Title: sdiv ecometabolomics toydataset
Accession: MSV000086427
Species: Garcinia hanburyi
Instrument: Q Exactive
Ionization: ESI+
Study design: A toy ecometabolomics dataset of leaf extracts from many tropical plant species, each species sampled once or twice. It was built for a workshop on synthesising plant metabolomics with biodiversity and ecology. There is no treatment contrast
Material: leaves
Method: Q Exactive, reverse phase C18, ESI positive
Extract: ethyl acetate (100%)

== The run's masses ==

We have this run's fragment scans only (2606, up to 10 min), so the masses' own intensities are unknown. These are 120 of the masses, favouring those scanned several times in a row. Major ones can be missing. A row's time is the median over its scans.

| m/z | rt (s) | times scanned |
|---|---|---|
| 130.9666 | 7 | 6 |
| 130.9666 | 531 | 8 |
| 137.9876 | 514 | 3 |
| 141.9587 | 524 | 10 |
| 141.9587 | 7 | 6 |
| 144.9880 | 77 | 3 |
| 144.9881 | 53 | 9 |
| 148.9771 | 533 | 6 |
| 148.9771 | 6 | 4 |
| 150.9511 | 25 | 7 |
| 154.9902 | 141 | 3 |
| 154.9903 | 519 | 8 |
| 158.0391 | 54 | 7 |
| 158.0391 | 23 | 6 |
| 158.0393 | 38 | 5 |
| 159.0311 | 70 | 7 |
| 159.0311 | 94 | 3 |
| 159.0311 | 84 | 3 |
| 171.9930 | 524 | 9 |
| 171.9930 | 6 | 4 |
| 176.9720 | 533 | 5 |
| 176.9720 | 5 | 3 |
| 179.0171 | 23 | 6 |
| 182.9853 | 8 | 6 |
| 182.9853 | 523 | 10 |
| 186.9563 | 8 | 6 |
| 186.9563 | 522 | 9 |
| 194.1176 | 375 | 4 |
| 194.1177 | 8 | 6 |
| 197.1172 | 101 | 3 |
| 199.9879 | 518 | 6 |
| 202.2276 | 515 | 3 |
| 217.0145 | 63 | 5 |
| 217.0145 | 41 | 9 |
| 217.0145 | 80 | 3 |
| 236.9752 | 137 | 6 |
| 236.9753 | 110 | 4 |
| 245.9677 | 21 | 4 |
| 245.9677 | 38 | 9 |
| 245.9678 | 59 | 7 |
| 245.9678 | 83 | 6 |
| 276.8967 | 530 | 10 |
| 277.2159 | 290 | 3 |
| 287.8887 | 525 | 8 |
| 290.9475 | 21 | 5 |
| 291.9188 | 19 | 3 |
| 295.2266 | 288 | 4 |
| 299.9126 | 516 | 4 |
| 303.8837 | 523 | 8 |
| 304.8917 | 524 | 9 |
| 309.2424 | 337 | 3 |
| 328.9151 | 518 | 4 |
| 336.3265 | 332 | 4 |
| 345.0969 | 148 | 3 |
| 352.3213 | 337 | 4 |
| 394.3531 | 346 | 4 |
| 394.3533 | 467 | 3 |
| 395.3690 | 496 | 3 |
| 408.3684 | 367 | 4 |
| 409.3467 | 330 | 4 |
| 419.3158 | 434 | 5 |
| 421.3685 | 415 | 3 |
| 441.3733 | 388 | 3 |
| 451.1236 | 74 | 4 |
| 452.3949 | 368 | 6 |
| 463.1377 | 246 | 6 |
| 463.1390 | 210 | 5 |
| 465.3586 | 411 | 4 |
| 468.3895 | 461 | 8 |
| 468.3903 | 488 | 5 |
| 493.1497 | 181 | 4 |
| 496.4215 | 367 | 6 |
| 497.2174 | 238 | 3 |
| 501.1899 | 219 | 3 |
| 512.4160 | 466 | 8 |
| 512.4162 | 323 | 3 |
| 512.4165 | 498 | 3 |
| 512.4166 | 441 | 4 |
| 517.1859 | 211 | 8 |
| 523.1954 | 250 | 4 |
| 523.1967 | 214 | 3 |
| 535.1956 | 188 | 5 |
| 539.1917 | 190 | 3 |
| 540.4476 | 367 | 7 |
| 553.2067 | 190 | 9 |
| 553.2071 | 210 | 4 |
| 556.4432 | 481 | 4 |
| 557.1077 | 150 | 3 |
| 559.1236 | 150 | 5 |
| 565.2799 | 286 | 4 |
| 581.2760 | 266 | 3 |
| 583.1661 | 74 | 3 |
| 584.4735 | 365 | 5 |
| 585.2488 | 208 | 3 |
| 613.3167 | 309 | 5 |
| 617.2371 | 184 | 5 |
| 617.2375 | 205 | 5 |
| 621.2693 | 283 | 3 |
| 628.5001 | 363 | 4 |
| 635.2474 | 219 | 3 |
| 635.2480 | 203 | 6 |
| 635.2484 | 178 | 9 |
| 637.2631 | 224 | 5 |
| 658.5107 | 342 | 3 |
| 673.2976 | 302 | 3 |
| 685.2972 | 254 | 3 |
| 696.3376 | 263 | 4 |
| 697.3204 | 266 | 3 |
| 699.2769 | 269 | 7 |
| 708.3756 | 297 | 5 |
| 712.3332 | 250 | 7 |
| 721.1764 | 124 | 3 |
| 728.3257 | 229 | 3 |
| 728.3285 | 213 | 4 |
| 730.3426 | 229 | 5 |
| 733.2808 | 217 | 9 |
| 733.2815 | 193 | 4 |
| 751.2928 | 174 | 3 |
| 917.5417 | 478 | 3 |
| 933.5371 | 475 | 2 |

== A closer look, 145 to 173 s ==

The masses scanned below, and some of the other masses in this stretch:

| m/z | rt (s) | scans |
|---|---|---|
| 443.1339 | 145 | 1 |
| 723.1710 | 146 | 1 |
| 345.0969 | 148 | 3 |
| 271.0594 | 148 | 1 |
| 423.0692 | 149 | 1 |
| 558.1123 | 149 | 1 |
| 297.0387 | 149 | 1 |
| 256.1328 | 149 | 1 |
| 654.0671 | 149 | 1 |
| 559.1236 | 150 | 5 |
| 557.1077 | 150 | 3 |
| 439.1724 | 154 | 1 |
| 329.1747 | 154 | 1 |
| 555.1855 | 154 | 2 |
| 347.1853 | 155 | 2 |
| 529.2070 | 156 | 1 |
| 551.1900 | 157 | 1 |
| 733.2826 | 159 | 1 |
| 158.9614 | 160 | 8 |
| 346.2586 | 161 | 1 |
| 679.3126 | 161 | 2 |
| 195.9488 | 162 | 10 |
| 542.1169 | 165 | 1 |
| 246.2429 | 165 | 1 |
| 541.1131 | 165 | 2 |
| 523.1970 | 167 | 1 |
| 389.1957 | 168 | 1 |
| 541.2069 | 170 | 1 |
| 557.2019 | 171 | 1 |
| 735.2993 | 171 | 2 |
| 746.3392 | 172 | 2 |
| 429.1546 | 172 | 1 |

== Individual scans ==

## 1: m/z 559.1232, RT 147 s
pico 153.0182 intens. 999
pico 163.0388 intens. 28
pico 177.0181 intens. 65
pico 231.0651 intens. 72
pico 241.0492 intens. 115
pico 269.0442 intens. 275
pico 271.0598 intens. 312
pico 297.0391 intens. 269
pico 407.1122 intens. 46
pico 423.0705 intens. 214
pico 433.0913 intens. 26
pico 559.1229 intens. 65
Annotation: The ion is C30H23O11+. Class: Flavonoids.
Assigned peaks: 153.0182 = C7H5O4+ | 177.0181 = C9H5O4+ | 231.0651 = C13H11O4+ | 241.0492 = C14H9O4+ | 269.0442 = C15H9O5+ | 271.0598 = C15H11O5+ | 297.0391 = C16H9O6+ | 407.1122 = C23H19O7+ | 423.0705 = C22H15O9+ | 559.1229 = C30H23O11+ precursor

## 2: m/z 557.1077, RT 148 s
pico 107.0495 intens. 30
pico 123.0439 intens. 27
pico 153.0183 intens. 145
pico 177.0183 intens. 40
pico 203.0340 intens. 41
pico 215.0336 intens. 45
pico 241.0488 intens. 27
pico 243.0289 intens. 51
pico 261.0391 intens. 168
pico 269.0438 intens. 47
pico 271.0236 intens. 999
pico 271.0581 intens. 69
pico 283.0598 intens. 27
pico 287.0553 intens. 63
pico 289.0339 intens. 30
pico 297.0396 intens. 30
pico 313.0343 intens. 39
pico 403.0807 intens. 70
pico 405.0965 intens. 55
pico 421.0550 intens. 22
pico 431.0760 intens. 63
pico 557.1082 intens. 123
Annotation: [M+H]+ of C30H20O11; a weak lead is Fukugetin, O=C1c2c(O)cc(O)cc2OC(c2ccc(O)cc2)C1c1c(O)cc(O)c2c(=O)cc(-c3ccc(O)c(O)c3)oc12 or something close to it.
Ranked candidates for C30H20O11 [M+H]+: Fukugetin, O=C1c2c(O)cc(O)cc2OC(c2ccc(O)cc2)C1c1c(O)cc(O)c2c(=O)cc(-c3ccc(O)c(O)c3)oc12 (0.36) | 3'-Hydroxy-Volkensiflavon, O=C1c2c(O)cc(O)cc2OC(c2ccc(O)c(O)c2)C1c1c(O)cc(O)c2c(=O)cc(-c3ccc(O)cc3)oc12 (0.12) | not listed (0.52)
Assigned peaks: 153.0183 = C7H5O4+ | 203.0340 = C11H7O4+ | 215.0336 = C12H7O4+ | 243.0289 = C13H7O5+ | 261.0391 = C13H9O6+ | 269.0438 = C15H9O5+ | 287.0553 = C15H11O6+ | 403.0807 = C23H15O7+ | 405.0965 = C23H17O7+ | 431.0760 = C24H15O8+ | 557.1082 = C30H21O11+ precursor

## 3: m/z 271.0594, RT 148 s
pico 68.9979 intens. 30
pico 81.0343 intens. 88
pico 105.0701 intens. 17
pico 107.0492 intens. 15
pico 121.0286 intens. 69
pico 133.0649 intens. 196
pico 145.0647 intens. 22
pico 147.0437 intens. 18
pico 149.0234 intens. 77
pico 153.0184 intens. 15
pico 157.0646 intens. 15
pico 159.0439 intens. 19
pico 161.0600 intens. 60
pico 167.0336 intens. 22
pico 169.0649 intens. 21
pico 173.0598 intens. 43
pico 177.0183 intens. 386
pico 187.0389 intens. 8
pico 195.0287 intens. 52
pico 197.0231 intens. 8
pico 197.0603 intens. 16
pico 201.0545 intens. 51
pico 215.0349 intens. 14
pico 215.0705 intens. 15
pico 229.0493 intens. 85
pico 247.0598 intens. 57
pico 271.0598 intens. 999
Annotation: Best ion formula, uncertain: C15H11O5+.
Assigned peaks: 68.9979 = C3HO2+ | 81.0343 = C5H5O+ | 121.0286 = C7H5O2+ | 147.0437 = C9H7O2+ | 149.0234 = C8H5O3+ | 159.0439 = C10H7O2+ | 167.0336 = C8H7O4+ | 169.0649 = C12H9O+ | 173.0598 = C11H9O2+ | 177.0183 = C9H5O4+ | 195.0287 = C9H7O5+ | 197.0603 = C13H9O2+ | 201.0545 = C12H9O3+ | 229.0493 = C13H9O4+ | 271.0598 = C15H11O5+ precursor

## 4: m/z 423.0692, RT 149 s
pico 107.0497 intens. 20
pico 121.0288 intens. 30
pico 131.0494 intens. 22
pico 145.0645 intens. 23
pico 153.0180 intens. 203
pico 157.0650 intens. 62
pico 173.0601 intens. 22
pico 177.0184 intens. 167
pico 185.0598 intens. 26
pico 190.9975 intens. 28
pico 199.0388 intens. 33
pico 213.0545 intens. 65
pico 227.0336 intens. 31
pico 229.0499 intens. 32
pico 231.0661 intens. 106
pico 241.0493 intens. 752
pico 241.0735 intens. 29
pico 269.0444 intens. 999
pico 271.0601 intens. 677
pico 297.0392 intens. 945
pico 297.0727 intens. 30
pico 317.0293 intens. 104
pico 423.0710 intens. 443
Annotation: Tentative formulas, best first: C20H16NaO9+, score 0.23.

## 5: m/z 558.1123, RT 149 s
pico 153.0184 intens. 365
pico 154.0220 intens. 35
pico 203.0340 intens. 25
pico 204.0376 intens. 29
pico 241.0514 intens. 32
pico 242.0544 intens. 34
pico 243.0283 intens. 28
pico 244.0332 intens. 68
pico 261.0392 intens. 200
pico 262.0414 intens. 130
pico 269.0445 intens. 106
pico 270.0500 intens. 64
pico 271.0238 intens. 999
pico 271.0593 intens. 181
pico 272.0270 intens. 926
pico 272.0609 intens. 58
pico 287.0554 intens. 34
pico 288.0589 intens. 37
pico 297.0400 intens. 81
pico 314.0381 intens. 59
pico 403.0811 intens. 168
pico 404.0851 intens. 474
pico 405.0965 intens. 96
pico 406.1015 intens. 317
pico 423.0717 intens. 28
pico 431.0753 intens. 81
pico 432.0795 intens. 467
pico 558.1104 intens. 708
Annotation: [M+H]+ of C30H20O11, probably Fukugetin, O=C1c2c(O)cc(O)cc2OC(c2ccc(O)cc2)C1c1c(O)cc(O)c2c(=O)cc(-c3ccc(O)c(O)c3)oc12. Class: Flavonoids. What was isolated is the M+1 isotope of that ion.

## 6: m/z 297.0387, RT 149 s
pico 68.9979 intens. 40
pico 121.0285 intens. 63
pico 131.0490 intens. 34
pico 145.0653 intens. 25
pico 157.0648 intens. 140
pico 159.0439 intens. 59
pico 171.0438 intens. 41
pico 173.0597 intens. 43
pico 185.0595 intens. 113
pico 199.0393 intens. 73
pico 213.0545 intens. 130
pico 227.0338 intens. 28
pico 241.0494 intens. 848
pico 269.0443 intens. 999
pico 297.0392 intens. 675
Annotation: Best ion formula, uncertain: C16H9O6+.
Assigned peaks: 68.9979 = C3HO2+ | 199.0393 = C12H7O3+ | 213.0545 = C13H9O3+ | 241.0494 = C14H9O4+ | 269.0443 = C15H9O5+ | 297.0392 = C16H9O6+ precursor

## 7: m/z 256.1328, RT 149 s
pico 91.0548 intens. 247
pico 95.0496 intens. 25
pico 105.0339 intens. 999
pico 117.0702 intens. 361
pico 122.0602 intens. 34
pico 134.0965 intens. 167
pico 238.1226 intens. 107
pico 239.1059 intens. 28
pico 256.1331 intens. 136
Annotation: Likely formula C16H17NO2 ([M+H]+, ion C16H18NO2+). Class: Benzene and substituted derivatives.
Ranked candidates for C16H17NO2 [M+H]+: N-Benzoyl-L-phenylalaninol, O=C(NC(CO)Cc1ccccc1)c1ccccc1 (0.34) | not listed (0.66)
Assigned peaks: 91.0548 = C7H7+ | 105.0339 = C7H5O+ | 117.0702 = C9H9+ | 134.0965 = C9H12N+ | 238.1226 = C16H16NO+ | 256.1331 = C16H18NO2+ precursor

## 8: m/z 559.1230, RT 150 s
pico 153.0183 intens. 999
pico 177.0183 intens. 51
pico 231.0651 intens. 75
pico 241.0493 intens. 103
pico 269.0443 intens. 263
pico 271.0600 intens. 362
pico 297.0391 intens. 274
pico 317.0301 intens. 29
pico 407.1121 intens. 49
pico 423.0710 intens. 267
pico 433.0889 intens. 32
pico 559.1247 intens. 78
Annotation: The ion is C30H23O11+. Class: Flavonoids.
Assigned peaks: 153.0183 = C7H5O4+ | 177.0183 = C9H5O4+ | 231.0651 = C13H11O4+ | 241.0493 = C14H9O4+ | 269.0443 = C15H9O5+ | 271.0600 = C15H11O5+ | 297.0391 = C16H9O6+ | 407.1121 = C23H19O7+ | 423.0710 = C22H15O9+ | 559.1247 = C30H23O11+ precursor

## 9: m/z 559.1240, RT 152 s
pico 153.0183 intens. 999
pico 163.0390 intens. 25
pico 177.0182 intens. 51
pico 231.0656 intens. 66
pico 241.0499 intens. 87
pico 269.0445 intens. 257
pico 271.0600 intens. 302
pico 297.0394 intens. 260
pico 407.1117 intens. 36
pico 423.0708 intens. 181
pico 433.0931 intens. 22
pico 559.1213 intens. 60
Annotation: The ion is C30H23O11+.
Assigned peaks: 153.0183 = C7H5O4+ | 177.0182 = C9H5O4+ | 231.0656 = C13H11O4+ | 241.0499 = C14H9O4+ | 269.0445 = C15H9O5+ | 271.0600 = C15H11O5+ | 297.0394 = C16H9O6+ | 423.0708 = C22H15O9+ | 559.1213 = C30H23O11+ precursor

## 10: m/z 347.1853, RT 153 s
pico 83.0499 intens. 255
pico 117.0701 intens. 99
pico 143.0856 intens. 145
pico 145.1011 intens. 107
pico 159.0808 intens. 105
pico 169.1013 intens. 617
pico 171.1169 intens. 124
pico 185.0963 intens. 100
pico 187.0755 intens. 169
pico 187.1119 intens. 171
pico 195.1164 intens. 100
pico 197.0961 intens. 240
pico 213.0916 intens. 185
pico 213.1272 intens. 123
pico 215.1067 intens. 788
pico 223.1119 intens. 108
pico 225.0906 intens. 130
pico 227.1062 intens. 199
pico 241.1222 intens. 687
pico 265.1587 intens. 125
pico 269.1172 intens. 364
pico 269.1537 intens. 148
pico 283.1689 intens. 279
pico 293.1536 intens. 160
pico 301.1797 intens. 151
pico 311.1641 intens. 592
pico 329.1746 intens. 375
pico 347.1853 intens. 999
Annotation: The ion is C20H27O5+.
Assigned peaks: 83.0499 = C5H7O+ | 117.0701 = C9H9+ | 143.0856 = C11H11+ | 145.1011 = C11H13+ | 159.0808 = C11H11O+ | 169.1013 = C13H13+ | 171.1169 = C13H15+ | 185.0963 = C13H13O+ | 187.0755 = C12H11O2+ | 187.1119 = C13H15O+ | 195.1164 = C15H15+ | 197.0961 = C14H13O+ | 213.0916 = C14H13O2+ | 213.1272 = C15H17O+ | 215.1067 = C14H15O2+ | 227.1062 = C15H15O2+ | 241.1222 = C16H17O2+ | 265.1587 = C19H21O+ | 269.1172 = C17H17O3+ | 269.1537 = C18H21O2+ | 283.1689 = C19H23O2+ | 293.1536 = C20H21O2+ | 301.1797 = C19H25O3+ | 311.1641 = C20H23O3+ | 329.1746 = C20H25O4+ | 347.1853 = C20H27O5+ precursor

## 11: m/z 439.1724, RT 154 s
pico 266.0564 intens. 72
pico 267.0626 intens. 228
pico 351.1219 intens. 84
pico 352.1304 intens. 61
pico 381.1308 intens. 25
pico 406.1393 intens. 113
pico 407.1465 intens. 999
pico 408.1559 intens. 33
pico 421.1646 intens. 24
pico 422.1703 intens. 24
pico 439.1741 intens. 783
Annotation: Best ion formula, uncertain: C23H28NaO7+.
Assigned peaks: 267.0626 = C14H12NaO4+ | 407.1465 = C22H24NaO6+ | 439.1741 = C23H28NaO7+ precursor

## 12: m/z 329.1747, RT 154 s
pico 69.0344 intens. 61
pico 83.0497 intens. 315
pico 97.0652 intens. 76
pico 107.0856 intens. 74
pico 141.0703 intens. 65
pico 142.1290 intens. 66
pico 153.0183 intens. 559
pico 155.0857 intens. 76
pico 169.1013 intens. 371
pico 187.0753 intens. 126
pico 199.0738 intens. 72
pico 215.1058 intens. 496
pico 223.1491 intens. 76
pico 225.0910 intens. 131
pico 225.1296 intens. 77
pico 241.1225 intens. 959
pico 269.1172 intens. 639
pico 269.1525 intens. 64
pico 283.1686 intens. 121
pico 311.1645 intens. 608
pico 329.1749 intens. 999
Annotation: The ion is C20H25O4+.
Assigned peaks: 69.0344 = C4H5O+ | 83.0497 = C5H7O+ | 97.0652 = C6H9O+ | 107.0856 = C8H11+ | 141.0703 = C11H9+ | 153.0183 = C7H5O4+ | 155.0857 = C12H11+ | 169.1013 = C13H13+ | 187.0753 = C12H11O2+ | 223.1491 = C17H19+ | 225.0910 = C15H13O2+ | 241.1225 = C16H17O2+ | 269.1172 = C17H17O3+ | 283.1686 = C19H23O2+ | 311.1645 = C20H23O3+ | 329.1749 = C20H25O4+ precursor

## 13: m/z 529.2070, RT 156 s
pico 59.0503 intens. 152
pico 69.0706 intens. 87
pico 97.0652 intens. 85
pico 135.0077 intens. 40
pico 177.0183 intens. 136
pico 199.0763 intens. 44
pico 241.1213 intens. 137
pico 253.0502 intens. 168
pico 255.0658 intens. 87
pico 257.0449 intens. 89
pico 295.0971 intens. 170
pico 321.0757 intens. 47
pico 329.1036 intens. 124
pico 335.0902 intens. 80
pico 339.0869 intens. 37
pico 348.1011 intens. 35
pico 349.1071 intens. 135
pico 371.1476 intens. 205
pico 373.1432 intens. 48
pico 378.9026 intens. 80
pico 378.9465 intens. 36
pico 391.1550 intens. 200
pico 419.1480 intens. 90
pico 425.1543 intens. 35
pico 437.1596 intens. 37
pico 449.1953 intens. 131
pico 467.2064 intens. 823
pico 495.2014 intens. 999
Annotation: Best ion formula, uncertain: C28H33O10+.
Assigned peaks: 69.0706 = C5H9+ | 97.0652 = C6H9O+ | 177.0183 = C9H5O4+ | 199.0763 = C13H11O2+ | 253.0502 = C15H9O4+ | 255.0658 = C15H11O4+ | 257.0449 = C14H9O5+ | 295.0971 = C18H15O4+ | 321.0757 = C19H13O5+ | 329.1036 = C18H17O6+ | 349.1071 = C21H17O5+ | 391.1550 = C24H23O5+ | 419.1480 = C25H23O6+ | 449.1953 = C27H29O6+ | 467.2064 = C27H31O7+

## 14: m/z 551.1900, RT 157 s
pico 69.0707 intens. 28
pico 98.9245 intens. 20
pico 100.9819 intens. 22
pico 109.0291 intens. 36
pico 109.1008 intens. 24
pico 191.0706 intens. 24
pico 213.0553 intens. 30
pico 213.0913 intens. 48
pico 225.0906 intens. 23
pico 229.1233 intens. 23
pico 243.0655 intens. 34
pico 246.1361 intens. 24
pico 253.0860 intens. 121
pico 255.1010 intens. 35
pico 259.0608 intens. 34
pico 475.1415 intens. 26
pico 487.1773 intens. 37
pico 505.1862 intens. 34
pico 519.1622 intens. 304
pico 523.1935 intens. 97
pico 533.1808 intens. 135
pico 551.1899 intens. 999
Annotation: Tentative formulas, best first: C29H28N4NaO6+, score 0.13. Precursor loses H2O to 533.1808, CH2O2 to 505.1862. Fragments with one fitting formula: 109.1008 C8H13+, 109.0291 C6H5O2+, 69.0707 C5H9+.

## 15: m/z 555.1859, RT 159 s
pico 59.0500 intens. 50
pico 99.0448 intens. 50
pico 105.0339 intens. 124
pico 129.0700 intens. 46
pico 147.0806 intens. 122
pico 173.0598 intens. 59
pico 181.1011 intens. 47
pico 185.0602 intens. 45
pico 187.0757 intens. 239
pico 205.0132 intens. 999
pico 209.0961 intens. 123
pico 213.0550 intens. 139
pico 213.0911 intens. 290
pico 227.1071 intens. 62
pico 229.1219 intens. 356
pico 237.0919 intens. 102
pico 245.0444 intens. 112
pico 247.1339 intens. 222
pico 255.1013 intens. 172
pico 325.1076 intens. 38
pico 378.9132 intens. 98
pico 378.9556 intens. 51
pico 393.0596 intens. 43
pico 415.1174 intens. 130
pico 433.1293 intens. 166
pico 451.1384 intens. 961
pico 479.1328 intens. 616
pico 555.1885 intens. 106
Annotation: Tentative formulas, best first: C29H31O11+, score 0.62. If right, neutral C29H30O11, [M+H]+. If C29H31O11+: fragments: 479.1328 C26H23O9+, 451.1384 C25H23O8+, 433.1293 C25H21O7+, 393.0596 C21H13O8+, 255.1013 C16H15O3+, 247.1339 C15H19O3+, 245.0444 C13H9O5+, 237.0919 C16H13O2+, 229.1219 C15H17O2+, 227.1071 C15H15O2+, 213.0911 C14H13O2+, 213.0550 C13H9O3+, 209.0961 C15H13O+, 187.0757 C12H11O2+, 185.0602 C12H9O2+, 181.1011 C14H13+, 173.0598 C11H9O2+, 147.0806 C10H11O+, 129.0700 C10H9+, 105.0339 C7H5O+, 99.0448 C5H7O2+, 59.0500 C3H7O+.

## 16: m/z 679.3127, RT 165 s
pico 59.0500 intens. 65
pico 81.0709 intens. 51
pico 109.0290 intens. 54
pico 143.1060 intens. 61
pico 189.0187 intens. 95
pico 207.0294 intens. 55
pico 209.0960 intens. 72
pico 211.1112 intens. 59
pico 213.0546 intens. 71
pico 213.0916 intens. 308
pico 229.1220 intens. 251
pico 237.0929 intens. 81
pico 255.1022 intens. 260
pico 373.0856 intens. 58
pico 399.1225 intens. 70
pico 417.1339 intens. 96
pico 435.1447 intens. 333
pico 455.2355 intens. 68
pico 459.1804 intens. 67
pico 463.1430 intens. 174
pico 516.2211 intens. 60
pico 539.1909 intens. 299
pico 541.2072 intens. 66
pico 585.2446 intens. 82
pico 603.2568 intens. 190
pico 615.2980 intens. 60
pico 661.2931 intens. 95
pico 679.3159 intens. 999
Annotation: Likely formula C38H46O11 ([M+H]+, ion C38H47O11+). Class: Benzopyrans. This scan alone may not settle the call.
Ranked candidates for C38H46O11 [M+H]+: CC(=CCC12OC(C)(C)C3CC(C=C4C(=O)c5c(O)c6c(c(CC(O)C(C)(C)O)c5OC431)OC(C)(CC=CC(C)(C)O)C=C6)C2=O)OC=O (0.13) | not listed (0.87)
Assigned peaks: 59.0500 = C3H7O+ | 81.0709 = C6H9+ | 109.0290 = C6H5O2+ | 143.1060 = C8H15O2+ | 207.0294 = C10H7O5+ | 209.0960 = C15H13O+ | 211.1112 = C15H15O+ | 213.0546 = C13H9O3+ | 213.0916 = C14H13O2+ | 229.1220 = C15H17O2+ | 237.0929 = C16H13O2+ | 255.1022 = C16H15O3+ | 399.1225 = C25H19O5+ | 417.1339 = C25H21O6+ | 435.1447 = C25H23O7+ | 459.1804 = C28H27O6+ | 539.1909 = C29H31O10+ | 541.2072 = C29H33O10+ | 615.2980 = C37H43O8+ | 679.3159 = C38H47O11+ precursor

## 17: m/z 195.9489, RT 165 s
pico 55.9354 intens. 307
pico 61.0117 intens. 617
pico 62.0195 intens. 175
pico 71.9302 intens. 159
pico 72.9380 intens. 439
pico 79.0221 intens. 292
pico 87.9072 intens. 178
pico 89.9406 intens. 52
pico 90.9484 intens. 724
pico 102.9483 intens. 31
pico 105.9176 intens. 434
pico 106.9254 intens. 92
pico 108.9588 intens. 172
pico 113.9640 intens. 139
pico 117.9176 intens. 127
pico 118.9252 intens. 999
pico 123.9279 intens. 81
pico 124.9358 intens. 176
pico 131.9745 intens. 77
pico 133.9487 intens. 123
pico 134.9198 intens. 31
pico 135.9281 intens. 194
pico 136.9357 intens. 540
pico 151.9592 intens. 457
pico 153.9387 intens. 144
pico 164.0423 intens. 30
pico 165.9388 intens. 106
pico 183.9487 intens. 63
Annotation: Likely inorganic or metal-containing ion.

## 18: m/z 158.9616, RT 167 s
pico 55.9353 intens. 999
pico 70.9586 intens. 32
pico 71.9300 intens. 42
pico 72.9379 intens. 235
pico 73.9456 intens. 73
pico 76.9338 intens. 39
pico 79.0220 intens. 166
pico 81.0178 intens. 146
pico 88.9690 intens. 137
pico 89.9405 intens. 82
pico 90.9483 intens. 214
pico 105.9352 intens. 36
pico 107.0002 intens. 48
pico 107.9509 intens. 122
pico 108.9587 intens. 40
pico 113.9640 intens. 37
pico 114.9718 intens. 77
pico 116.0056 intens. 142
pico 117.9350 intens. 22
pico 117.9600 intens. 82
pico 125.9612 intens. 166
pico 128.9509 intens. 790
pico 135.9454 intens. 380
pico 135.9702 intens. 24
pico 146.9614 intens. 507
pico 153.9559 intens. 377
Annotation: Likely salt cluster ion.

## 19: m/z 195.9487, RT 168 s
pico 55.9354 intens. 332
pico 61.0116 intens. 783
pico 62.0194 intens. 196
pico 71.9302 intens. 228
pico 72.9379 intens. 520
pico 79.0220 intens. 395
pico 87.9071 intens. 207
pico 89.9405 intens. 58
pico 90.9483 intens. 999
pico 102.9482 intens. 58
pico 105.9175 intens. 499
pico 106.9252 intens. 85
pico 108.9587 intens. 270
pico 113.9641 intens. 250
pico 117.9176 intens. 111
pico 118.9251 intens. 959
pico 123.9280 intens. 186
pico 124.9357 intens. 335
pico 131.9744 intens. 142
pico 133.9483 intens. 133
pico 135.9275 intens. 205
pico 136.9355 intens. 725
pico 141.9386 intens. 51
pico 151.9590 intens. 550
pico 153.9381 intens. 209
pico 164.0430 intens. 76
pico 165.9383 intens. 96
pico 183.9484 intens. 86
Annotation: Likely inorganic or metal-containing ion.

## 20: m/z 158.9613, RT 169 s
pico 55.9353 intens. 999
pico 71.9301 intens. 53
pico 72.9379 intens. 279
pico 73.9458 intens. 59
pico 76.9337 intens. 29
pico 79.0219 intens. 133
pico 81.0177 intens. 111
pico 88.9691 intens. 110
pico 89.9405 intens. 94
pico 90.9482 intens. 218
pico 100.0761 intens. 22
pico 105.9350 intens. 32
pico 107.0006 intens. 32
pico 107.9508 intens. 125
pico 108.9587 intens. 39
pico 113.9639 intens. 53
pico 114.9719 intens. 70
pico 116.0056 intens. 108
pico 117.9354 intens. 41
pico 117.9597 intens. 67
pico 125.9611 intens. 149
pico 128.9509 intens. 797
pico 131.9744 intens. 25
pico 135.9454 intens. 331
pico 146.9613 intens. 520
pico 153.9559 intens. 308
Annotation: Likely salt cluster ion.

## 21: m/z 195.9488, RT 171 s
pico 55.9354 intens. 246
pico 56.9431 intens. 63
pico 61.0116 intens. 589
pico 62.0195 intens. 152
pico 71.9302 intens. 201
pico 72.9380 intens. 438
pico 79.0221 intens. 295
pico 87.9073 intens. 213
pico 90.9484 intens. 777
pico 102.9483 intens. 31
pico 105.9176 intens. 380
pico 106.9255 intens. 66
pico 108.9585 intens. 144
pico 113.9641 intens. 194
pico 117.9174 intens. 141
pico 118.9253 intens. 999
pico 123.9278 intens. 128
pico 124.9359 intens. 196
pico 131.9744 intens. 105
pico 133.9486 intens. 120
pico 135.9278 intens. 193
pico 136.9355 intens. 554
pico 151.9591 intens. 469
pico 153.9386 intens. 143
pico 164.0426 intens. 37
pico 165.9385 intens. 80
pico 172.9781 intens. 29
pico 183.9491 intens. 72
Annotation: Likely inorganic or metal-containing ion.

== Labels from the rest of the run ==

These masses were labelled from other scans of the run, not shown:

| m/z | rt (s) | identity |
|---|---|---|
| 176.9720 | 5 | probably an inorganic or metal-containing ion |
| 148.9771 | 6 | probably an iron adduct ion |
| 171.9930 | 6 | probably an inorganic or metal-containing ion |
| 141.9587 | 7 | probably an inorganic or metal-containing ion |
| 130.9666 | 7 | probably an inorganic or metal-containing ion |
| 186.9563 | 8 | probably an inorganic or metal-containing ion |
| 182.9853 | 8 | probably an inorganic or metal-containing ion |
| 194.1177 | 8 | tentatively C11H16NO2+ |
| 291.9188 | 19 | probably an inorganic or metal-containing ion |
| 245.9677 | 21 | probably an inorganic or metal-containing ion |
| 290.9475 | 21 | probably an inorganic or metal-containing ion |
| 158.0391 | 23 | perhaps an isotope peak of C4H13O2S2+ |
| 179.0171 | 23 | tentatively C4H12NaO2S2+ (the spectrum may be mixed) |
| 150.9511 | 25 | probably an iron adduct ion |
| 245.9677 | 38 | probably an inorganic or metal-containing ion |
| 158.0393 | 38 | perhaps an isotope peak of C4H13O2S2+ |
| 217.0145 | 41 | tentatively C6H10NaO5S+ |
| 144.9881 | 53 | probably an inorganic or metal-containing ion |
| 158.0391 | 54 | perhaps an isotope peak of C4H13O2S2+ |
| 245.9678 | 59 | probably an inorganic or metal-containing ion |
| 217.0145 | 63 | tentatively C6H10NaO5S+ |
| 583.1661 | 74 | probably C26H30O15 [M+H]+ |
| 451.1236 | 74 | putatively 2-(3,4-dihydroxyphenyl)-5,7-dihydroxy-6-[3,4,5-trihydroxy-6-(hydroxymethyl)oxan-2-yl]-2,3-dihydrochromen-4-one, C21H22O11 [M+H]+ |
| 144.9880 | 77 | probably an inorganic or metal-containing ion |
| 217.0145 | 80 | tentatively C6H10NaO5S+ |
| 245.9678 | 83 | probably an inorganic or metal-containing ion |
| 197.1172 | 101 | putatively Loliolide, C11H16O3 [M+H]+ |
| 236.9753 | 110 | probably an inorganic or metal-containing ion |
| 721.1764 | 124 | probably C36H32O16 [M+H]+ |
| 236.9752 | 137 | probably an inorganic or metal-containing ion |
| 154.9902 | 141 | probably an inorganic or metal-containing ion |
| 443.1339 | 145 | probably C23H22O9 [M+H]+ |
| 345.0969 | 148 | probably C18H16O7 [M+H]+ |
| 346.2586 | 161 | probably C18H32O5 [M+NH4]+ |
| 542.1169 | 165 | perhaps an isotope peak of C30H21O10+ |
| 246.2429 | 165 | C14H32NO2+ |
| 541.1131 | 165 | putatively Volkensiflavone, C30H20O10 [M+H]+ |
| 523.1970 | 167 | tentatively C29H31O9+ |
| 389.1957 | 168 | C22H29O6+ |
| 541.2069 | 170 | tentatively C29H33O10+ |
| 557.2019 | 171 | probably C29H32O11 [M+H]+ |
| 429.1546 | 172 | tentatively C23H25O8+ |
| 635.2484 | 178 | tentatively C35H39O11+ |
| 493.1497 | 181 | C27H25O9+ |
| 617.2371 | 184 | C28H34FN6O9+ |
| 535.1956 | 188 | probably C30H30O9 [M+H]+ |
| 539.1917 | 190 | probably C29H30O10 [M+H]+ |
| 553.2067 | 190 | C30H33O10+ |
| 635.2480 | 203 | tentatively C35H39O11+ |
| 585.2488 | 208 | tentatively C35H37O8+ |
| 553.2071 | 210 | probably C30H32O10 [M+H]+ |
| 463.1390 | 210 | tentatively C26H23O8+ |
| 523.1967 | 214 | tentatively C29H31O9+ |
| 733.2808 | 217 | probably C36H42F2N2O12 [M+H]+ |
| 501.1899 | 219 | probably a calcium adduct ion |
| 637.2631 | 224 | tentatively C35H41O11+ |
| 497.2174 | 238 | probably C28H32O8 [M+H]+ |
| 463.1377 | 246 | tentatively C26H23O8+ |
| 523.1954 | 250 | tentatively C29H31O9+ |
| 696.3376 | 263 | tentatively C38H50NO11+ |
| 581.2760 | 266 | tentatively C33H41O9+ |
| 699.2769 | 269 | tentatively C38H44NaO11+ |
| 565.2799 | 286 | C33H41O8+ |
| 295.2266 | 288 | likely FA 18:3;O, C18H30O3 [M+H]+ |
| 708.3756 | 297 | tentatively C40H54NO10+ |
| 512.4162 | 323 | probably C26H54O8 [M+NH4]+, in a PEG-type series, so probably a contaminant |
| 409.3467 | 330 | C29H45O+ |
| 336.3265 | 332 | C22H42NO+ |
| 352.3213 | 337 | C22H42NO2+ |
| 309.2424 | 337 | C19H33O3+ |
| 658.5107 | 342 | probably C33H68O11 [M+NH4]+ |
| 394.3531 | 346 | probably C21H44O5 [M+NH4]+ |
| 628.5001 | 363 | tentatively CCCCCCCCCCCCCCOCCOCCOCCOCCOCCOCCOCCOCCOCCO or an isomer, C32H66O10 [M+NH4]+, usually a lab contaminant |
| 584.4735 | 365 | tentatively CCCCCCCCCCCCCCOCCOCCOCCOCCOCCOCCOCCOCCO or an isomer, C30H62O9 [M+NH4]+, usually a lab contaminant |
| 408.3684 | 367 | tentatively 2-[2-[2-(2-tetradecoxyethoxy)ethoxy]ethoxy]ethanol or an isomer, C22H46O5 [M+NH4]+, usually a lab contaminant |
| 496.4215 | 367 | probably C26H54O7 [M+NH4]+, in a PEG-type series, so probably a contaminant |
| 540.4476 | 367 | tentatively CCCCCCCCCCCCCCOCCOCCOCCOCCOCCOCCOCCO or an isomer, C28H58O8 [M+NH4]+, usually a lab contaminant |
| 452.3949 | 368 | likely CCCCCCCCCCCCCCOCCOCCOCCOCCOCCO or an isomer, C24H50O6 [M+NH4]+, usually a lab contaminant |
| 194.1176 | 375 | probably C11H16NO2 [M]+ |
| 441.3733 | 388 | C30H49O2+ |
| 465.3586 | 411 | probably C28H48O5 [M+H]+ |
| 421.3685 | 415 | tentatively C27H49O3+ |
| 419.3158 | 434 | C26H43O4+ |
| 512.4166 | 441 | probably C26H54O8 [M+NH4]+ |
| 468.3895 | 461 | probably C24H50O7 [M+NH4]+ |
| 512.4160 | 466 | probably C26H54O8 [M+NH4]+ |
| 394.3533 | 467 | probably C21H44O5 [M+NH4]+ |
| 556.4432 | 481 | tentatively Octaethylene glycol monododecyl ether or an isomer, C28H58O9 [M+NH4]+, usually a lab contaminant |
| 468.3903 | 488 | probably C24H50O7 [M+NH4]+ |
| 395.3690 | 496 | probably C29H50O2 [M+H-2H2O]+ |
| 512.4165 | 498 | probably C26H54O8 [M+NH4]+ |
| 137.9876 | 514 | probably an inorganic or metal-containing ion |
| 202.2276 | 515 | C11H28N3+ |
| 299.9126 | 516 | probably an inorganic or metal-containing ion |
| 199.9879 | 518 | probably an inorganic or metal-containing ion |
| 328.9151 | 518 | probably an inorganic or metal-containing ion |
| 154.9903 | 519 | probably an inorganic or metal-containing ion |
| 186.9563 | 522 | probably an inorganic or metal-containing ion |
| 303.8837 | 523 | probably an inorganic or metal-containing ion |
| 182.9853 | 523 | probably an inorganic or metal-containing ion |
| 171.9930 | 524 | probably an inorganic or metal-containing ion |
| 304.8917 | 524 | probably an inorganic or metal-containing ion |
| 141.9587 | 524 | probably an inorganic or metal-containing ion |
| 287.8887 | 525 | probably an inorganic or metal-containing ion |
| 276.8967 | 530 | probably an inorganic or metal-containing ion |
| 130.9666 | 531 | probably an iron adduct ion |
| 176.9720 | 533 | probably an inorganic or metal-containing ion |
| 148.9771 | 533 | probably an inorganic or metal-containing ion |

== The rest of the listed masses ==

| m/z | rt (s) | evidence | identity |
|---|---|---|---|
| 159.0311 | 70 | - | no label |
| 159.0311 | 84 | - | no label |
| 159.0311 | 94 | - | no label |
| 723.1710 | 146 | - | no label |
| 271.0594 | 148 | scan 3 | tentatively C15H11O5+ |
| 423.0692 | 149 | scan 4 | no label |
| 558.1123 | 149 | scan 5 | perhaps an isotope peak of C30H21O11+ |
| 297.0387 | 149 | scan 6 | tentatively C16H9O6+ |
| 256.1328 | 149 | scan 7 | probably C16H17NO2 [M+H]+ |
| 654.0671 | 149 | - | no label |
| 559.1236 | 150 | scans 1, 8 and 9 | C30H23O11+ |
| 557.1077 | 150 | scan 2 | tentatively Fukugetin or an isomer, C30H20O11 [M+H]+ |
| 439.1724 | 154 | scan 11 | tentatively C23H28NaO7+ |
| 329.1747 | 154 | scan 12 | C20H25O4+ |
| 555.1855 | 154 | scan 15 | no label |
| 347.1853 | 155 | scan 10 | C20H27O5+ |
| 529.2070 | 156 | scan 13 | tentatively C28H33O10+ |
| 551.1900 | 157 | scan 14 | no label |
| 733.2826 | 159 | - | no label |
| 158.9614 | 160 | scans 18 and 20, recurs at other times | probably a salt cluster ion (perhaps background, or a peak's tail) |
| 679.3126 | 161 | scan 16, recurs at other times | probably C38H46O11 [M+H]+ (perhaps background, or a peak's tail) |
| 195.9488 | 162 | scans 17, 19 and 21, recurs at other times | probably an inorganic or metal-containing ion (perhaps background, or a peak's tail) |
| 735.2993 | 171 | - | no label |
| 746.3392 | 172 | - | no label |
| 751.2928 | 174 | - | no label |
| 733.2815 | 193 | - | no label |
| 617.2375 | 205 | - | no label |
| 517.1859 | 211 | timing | probably [M+H-2H2O]+ of the molecule that gives 553.2071 (C30H32O10) |
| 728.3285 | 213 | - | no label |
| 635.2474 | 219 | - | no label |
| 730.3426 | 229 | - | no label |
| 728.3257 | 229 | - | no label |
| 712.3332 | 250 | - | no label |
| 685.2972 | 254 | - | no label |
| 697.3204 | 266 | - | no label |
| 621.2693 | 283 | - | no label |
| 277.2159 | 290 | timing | probably [M+H-H2O]+ of the molecule that gives 295.2266 (likely FA 18:3;O) |
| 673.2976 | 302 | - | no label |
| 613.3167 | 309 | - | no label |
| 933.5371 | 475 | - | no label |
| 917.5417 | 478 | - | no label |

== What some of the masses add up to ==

- At 210 s, 2 masses probably come from one molecule, C30H32O10: 553.2071 [M+H]+ and 517.1859 [M+H-2H2O]+.
- At 288 s, 2 masses probably come from one molecule, likely FA 18:3;O (C18H30O3): 295.2266 [M+H]+ and 277.2159 [M+H-H2O]+.